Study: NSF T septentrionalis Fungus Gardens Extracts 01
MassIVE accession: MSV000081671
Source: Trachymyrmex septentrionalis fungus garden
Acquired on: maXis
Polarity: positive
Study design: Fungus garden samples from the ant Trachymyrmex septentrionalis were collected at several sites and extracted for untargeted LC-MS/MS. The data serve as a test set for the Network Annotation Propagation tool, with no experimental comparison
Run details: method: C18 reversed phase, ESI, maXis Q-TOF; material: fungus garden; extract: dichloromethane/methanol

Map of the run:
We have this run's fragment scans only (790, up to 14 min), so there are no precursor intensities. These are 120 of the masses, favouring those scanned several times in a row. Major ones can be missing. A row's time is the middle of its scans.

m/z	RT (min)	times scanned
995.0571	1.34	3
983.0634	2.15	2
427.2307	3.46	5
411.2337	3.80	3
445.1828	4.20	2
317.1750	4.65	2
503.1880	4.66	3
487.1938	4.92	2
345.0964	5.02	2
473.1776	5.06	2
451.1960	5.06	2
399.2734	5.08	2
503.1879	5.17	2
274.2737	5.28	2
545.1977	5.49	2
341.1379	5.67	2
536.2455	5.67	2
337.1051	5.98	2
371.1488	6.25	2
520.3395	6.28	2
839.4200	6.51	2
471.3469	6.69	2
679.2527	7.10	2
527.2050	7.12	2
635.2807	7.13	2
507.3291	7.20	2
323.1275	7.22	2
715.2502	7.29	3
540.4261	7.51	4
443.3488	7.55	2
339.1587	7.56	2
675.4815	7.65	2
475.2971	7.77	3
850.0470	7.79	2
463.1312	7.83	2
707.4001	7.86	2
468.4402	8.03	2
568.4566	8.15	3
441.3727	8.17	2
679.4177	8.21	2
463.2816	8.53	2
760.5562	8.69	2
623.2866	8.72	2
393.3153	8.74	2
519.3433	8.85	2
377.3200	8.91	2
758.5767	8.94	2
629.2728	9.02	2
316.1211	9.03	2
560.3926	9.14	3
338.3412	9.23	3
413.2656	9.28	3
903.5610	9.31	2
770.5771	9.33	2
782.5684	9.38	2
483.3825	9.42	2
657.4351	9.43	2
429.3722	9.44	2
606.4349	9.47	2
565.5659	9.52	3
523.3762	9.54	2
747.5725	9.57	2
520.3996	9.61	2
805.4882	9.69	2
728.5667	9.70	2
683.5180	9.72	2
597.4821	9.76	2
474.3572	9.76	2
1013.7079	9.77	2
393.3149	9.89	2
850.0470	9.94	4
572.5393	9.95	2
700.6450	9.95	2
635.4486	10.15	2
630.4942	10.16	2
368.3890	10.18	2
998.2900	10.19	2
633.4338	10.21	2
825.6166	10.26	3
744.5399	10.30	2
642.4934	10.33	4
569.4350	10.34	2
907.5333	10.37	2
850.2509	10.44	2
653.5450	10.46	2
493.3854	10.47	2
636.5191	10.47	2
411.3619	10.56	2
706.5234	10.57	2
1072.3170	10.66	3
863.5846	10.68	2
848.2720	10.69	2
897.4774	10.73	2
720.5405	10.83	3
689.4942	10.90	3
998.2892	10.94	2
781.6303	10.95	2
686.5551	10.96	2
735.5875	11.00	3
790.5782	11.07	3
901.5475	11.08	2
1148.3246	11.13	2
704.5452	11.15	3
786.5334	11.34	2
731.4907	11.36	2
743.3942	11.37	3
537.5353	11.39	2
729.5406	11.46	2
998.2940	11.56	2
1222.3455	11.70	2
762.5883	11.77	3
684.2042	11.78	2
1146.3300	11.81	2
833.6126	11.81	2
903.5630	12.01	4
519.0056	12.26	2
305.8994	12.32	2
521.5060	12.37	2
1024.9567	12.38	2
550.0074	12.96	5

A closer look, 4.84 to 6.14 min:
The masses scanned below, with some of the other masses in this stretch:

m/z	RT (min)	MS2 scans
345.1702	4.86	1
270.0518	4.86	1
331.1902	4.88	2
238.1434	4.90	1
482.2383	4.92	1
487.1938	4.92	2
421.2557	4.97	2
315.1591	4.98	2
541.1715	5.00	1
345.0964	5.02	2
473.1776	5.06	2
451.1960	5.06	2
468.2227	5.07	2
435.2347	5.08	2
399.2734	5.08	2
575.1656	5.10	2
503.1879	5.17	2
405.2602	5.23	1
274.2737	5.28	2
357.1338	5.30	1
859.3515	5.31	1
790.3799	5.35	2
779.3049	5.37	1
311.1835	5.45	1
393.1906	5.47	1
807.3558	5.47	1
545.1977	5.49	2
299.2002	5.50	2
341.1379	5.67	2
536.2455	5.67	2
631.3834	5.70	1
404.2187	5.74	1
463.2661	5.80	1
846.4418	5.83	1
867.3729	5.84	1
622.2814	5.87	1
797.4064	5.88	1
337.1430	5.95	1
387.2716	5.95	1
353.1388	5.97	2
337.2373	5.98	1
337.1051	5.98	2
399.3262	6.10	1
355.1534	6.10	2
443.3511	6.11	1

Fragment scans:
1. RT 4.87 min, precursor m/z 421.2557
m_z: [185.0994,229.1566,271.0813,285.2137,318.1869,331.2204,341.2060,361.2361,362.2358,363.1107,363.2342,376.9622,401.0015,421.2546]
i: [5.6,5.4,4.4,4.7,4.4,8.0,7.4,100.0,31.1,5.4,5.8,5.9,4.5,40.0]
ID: Ion formula probably C22H38NaO6+.
Annotated peaks:
229.1566 C14H22NaO+
421.2546 C22H38NaO6+ precursor

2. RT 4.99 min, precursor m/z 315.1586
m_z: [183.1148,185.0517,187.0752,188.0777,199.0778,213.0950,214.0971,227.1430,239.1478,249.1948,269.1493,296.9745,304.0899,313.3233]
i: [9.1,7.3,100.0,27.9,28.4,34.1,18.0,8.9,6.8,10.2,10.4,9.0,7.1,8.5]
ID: C19H23O4+; most likely C19H22O4 as [M+H]+. No structure assigned.

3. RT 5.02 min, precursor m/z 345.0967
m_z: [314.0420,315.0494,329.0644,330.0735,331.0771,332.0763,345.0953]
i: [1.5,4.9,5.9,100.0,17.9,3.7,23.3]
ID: Likely Eupatilin, COc1ccc(-c2cc(=O)c3c(O)c(OC)c(O)cc3o2)cc1OC or a close isomer (C18H16O7, [M+H]+). Likely class: Flavonoids.
Structure candidates for C18H16O7 [M+H]+, most likely first:
Eupatilin, COc1ccc(-c2cc(=O)c3c(O)c(OC)c(O)cc3o2)cc1OC: 0.32
Cirsilineol, COc1cc(-c2cc(=O)c3c(O)c(OC)c(OC)cc3o2)ccc1O: 0.04
other: 0.64
Annotated peaks:
315.0494 C16H11O7+
329.0644 C17H13O7+
330.0735 C17H14O7+•
345.0953 C18H17O7+ precursor

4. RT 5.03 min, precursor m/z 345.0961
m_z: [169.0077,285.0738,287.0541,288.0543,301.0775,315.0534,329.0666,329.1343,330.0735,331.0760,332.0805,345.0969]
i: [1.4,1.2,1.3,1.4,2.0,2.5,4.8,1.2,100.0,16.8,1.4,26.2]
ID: Likely Eupatilin, COc1ccc(-c2cc(=O)c3c(O)c(OC)c(O)cc3o2)cc1OC or a close isomer (C18H16O7, [M+H]+). Likely class: Flavonoids.
Structure candidates for C18H16O7 [M+H]+, most likely first:
Eupatilin, COc1ccc(-c2cc(=O)c3c(O)c(OC)c(O)cc3o2)cc1OC: 0.32
Cirsilineol, COc1cc(-c2cc(=O)c3c(O)c(OC)c(OC)cc3o2)ccc1O: 0.04
other: 0.64
Annotated peaks:
329.0666 C17H13O7+
330.0735 C17H14O7+•
345.0969 C18H17O7+ precursor

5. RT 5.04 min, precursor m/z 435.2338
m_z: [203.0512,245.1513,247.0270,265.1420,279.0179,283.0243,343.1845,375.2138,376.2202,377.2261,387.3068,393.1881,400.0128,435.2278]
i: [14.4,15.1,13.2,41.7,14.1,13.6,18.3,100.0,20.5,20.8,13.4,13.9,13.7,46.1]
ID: Ion formula probably C22H36NaO7+. This scan alone may not settle the call.

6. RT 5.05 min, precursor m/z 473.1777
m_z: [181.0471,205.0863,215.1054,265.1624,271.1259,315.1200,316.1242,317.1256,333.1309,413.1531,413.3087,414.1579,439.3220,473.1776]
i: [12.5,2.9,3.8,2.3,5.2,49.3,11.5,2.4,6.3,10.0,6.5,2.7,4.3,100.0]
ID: Ion formula probably C23H30NaO9+.
Annotated peaks:
181.0471 C7H10NaO4+
205.0863 C12H13O3+
315.1200 C16H20NaO5+
333.1309 C16H22NaO6+
473.1776 C23H30NaO9+ precursor

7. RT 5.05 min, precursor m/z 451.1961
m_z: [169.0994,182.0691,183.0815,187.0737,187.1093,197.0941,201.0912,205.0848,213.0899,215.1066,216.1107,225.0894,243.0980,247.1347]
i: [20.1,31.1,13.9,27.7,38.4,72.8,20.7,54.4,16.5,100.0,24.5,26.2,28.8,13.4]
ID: Ion formula probably C24H27N4O5+.
Annotated peaks:
182.0691 C8H10N2O3+•
187.0737 C10H9N3O+•
187.1093 C11H13N3+•
197.0941 C12H11N3+•
201.0912 C13H13O2+
215.1066 C14H15O2+
225.0894 C13H11N3O+•
243.0980 C10H15N2O5+
247.1347 C18H17N+•

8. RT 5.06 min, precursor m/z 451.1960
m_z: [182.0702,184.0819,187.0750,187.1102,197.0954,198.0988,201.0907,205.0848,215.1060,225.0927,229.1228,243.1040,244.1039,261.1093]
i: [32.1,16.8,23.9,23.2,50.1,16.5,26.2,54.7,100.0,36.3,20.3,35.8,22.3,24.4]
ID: The ion is C23H31O9+. This scan alone may not settle the call.
Annotated peaks:
187.0750 C12H11O2+
197.0954 C14H13O+
201.0907 C13H13O2+
205.0848 C12H13O3+
215.1060 C14H15O2+
229.1228 C15H17O2+

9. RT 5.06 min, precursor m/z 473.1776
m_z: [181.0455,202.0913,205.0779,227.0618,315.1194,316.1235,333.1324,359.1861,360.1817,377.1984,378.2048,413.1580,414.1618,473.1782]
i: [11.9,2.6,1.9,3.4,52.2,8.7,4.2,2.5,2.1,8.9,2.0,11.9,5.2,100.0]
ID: Ion formula probably C23H30NaO9+. This scan alone may not settle the call.
Annotated peaks:
315.1194 C16H20NaO5+
333.1324 C18H21O6+
359.1861 C21H27O5+
473.1782 C23H30NaO9+ precursor

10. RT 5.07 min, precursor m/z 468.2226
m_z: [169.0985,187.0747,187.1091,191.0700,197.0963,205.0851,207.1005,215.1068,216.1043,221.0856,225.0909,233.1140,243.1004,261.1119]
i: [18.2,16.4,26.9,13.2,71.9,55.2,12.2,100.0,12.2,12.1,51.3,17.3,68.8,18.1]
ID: C23H34NO9+; most likely C23H30O9 as [M+NH4]+. No structure assigned.
Annotated peaks:
187.0747 C12H11O2+
191.0700 C11H11O3+
197.0963 C14H13O+
205.0851 C12H13O3+
207.1005 C12H15O3+
215.1068 C14H15O2+
225.0909 C15H13O2+
243.1004 C15H15O3+
261.1119 C15H17O4+

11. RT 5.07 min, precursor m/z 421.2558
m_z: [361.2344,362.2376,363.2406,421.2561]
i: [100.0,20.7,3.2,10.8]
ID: The ion is C22H38NaO6+.
Annotated peaks:
361.2344 C20H34NaO4+
421.2561 C22H38NaO6+ precursor

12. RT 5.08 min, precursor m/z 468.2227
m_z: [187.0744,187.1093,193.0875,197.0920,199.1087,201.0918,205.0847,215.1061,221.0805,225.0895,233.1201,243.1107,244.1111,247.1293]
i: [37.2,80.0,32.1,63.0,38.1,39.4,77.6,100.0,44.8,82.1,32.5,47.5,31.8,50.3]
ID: The ion is C23H34NO9+. This scan alone may not settle the call.

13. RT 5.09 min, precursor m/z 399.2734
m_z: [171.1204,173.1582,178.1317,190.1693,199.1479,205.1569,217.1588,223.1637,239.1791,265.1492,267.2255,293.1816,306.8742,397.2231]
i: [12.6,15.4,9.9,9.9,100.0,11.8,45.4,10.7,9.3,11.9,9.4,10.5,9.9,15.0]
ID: Ion formula probably C22H39O6+.
Annotated peaks:
199.1479 C15H19+
217.1588 C15H21O+

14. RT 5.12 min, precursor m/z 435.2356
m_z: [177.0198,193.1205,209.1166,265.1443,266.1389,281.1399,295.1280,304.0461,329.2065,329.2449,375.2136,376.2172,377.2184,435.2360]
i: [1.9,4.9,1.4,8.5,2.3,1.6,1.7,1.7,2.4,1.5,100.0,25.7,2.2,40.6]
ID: C22H36NaO7+; most likely C22H36O7 as [M+Na]+. No structure assigned.
Annotated peaks:
193.1205 C10H18NaO2+
265.1443 C15H21O4+
375.2136 C20H32NaO5+
435.2360 C22H36NaO7+ precursor

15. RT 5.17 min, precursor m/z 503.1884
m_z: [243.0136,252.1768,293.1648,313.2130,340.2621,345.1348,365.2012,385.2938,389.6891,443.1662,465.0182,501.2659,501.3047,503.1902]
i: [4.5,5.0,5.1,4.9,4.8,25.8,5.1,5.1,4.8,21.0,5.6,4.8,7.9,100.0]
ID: C24H32NaO10+; most likely C24H32O10 as [M+Na]+. No structure assigned.

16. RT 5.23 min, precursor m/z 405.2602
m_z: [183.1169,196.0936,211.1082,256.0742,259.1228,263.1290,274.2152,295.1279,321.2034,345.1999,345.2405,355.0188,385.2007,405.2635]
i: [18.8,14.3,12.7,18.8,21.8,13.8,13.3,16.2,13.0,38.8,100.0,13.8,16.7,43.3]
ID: Ion formula probably C22H38NaO5+.

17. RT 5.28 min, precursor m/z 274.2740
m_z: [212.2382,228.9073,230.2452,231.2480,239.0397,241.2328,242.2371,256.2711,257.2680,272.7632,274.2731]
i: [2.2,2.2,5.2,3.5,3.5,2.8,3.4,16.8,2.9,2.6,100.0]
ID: Ion formula probably C16H36NO2+.

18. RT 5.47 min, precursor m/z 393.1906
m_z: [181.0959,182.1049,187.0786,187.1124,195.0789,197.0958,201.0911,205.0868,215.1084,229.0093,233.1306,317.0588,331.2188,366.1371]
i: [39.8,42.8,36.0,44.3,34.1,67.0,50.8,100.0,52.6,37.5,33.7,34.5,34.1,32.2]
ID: The ion is C21H29O7+. Some main peaks are unassigned, so the spectrum may be mixed.

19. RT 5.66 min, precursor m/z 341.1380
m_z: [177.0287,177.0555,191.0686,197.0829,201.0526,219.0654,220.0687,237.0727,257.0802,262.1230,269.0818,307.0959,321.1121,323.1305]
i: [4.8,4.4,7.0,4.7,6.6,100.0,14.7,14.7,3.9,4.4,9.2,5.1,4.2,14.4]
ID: C20H21O5+; most likely C20H20O5 as [M+H]+. No structure assigned.
Annotated peaks:
219.0654 C12H11O4+
269.0818 C16H13O4+
307.0959 C19H15O4+

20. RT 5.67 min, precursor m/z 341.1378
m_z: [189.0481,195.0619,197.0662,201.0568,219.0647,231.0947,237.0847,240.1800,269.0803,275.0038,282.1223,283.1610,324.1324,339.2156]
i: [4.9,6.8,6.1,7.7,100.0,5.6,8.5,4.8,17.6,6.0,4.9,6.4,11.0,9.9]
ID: Ion formula probably C20H21O5+.
Annotated peaks:
219.0647 C12H11O4+
269.0803 C16H13O4+

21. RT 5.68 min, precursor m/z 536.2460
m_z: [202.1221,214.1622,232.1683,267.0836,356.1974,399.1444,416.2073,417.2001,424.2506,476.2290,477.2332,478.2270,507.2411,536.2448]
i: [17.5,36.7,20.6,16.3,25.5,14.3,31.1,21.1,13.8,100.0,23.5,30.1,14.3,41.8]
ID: Ion formula probably C25H39NNaO10+. This scan alone may not settle the call.
Annotated peaks:
202.1221 C13H16NO+
232.1683 C15H22NO+
267.0836 C11H16NaO6+
399.1444 C22H23O7+
416.2073 C23H30NO6+
417.2001 C19H31NO9+•
476.2290 C25H34NO8+
507.2411 C24H38NNaO9+•
536.2448 C25H39NNaO10+ precursor

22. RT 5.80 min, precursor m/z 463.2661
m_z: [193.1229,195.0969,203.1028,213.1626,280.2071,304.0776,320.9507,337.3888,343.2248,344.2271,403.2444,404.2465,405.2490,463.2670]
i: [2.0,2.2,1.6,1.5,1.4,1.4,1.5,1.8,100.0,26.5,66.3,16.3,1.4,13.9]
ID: C24H40NaO7+; most likely C24H40O7 as [M+Na]+. No structure assigned.
Annotated peaks:
403.2444 C22H36NaO5+
463.2670 C24H40NaO7+ precursor

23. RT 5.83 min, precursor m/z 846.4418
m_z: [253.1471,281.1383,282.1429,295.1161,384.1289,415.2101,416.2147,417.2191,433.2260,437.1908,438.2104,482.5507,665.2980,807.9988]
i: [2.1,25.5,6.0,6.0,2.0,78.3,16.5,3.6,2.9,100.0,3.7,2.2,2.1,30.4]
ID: Ion formula probably C48H64NO12+. Another ion of the same compound would help confirm this.
Annotated peaks:
281.1383 C15H21O5+
295.1161 C15H19O6+
415.2101 C24H31O6+
437.1908 C33H25O+

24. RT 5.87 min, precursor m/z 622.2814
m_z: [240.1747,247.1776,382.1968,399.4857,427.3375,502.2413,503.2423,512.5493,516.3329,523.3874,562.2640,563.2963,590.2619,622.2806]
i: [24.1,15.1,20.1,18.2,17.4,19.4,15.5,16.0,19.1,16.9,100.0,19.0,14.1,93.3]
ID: Ion formula probably C29H45NNaO12+. This scan alone may not settle the call.

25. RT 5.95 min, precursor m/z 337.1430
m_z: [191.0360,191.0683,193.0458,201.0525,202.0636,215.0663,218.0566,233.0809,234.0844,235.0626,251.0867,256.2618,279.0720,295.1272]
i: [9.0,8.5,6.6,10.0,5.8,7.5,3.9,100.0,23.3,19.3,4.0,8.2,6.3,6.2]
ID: C21H21O4+; most likely C21H20O4 as [M+H]+. No structure assigned.
Annotated peaks:
233.0809 C13H13O4+

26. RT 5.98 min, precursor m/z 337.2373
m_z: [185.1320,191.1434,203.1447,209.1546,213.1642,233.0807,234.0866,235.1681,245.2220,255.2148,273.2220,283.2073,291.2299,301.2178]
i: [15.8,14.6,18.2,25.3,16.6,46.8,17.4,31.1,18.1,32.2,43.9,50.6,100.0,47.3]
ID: The ion is C20H33O4+. This scan alone may not settle the call.

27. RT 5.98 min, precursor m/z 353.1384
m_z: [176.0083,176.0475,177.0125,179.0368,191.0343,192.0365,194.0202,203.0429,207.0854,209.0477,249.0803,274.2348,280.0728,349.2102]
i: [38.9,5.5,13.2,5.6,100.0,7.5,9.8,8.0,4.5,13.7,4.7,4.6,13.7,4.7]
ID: Ion formula probably C21H21O5+. Another ion of the same compound would help confirm this.
Annotated peaks:
191.0343 C10H7O4+
280.0728 C17H12O4+•

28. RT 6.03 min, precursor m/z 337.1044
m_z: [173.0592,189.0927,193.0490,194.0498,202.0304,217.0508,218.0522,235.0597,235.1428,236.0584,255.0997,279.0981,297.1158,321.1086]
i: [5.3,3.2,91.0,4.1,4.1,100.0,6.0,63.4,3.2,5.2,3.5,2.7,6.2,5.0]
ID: Ion formula probably C18H18NaO5+. Another ion of the same compound would help confirm this.
Annotated peaks:
173.0592 C11H9O2+
193.0490 C10H9O4+
235.0597 C12H11O5+

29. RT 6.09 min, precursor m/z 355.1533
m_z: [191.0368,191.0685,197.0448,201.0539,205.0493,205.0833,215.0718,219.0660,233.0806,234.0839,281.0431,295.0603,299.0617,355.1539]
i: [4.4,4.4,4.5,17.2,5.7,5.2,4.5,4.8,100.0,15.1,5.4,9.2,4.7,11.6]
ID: C21H23O5+; most likely C21H22O5 as [M+H]+. No structure assigned.
Annotated peaks:
197.0448 C9H9O5+
201.0539 C12H9O3+
205.0493 C11H9O4+
219.0660 C12H11O4+
233.0806 C13H13O4+
355.1539 C21H23O5+ precursor

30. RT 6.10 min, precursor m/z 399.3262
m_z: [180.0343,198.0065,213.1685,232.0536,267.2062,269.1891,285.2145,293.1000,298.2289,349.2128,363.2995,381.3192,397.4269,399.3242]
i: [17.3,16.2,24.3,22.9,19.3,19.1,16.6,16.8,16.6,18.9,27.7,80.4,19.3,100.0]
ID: Ion formula probably C27H43O2+. Some main peaks are unassigned, so the spectrum may be mixed.

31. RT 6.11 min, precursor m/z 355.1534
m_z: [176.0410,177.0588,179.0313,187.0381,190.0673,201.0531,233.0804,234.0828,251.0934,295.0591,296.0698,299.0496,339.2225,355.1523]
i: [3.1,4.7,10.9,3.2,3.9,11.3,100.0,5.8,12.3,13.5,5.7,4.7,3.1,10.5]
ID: Ion formula probably C21H23O5+. This scan alone may not settle the call.
Annotated peaks:
233.0804 C13H13O4+
355.1523 C21H23O5+ precursor

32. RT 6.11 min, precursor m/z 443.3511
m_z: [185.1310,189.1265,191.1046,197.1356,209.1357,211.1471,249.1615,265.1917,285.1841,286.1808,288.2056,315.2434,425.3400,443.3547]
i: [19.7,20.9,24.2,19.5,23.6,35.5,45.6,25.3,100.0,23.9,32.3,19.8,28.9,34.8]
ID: The ion is C29H47O3+. Some main peaks are unassigned, so the spectrum may be mixed.

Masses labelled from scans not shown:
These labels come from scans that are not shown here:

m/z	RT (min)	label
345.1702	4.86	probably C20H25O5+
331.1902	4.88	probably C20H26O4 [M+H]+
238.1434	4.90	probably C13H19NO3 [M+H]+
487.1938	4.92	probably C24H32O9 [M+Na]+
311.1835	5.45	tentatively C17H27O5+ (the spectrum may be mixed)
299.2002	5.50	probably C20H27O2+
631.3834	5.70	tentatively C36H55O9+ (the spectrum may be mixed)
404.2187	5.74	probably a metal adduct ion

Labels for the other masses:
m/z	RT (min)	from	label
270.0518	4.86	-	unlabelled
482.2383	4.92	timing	probably [M+NH4]+ of the molecule that gives 487.1938 (C24H32O9)
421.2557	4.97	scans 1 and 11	tentatively C22H38NaO6+
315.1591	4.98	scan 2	probably C19H22O4 [M+H]+
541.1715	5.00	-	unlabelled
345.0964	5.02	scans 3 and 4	likely Eupatilin or an isomer, C18H16O7 [M+H]+
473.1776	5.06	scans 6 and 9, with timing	probably [M+Na]+ of the molecule that gives 468.2227 (C23H30O9)
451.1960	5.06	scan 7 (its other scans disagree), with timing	tentatively C24H27N4O5+, though it may just be [M+H]+ of the molecule that gives 468.2227 (C23H30O9)
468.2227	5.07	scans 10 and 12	probably C23H30O9 [M+NH4]+
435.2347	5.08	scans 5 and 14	probably C22H36O7 [M+Na]+
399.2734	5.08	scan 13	tentatively C22H39O6+
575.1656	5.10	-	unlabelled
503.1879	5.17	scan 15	probably C24H32O10 [M+Na]+
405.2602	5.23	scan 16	tentatively C22H38NaO5+
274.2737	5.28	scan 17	tentatively C16H36NO2+
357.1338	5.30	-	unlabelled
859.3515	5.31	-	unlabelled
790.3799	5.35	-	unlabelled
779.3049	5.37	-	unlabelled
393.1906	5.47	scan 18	probably C21H29O7+ (the spectrum may be mixed)
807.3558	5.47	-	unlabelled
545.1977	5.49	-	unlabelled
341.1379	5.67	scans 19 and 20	probably C20H20O5 [M+H]+
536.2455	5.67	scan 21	tentatively C25H39NNaO10+
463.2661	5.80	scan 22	probably C24H40O7 [M+Na]+
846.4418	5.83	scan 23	tentatively C48H64NO12+
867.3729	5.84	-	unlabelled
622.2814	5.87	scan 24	tentatively C29H45NNaO12+
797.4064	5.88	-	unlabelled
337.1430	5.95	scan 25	probably C21H20O4 [M+H]+
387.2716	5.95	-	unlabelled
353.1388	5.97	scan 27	tentatively C21H21O5+
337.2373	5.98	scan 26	probably C20H33O4+
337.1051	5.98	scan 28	tentatively C18H18NaO5+
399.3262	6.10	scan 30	tentatively C27H43O2+ (the spectrum may be mixed)
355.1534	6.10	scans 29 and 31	probably C21H22O5 [M+H]+
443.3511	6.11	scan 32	probably C29H47O3+ (the spectrum may be mixed)

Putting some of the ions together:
- At 4.92 min, 2 masses probably come from one molecule, C24H32O9: 487.1938 [M+Na]+ and 482.2383 [M+NH4]+.
- At 5.07 min, 2 masses probably come from one molecule, C23H30O9: 468.2227 [M+NH4]+ and 473.1776 [M+Na]+.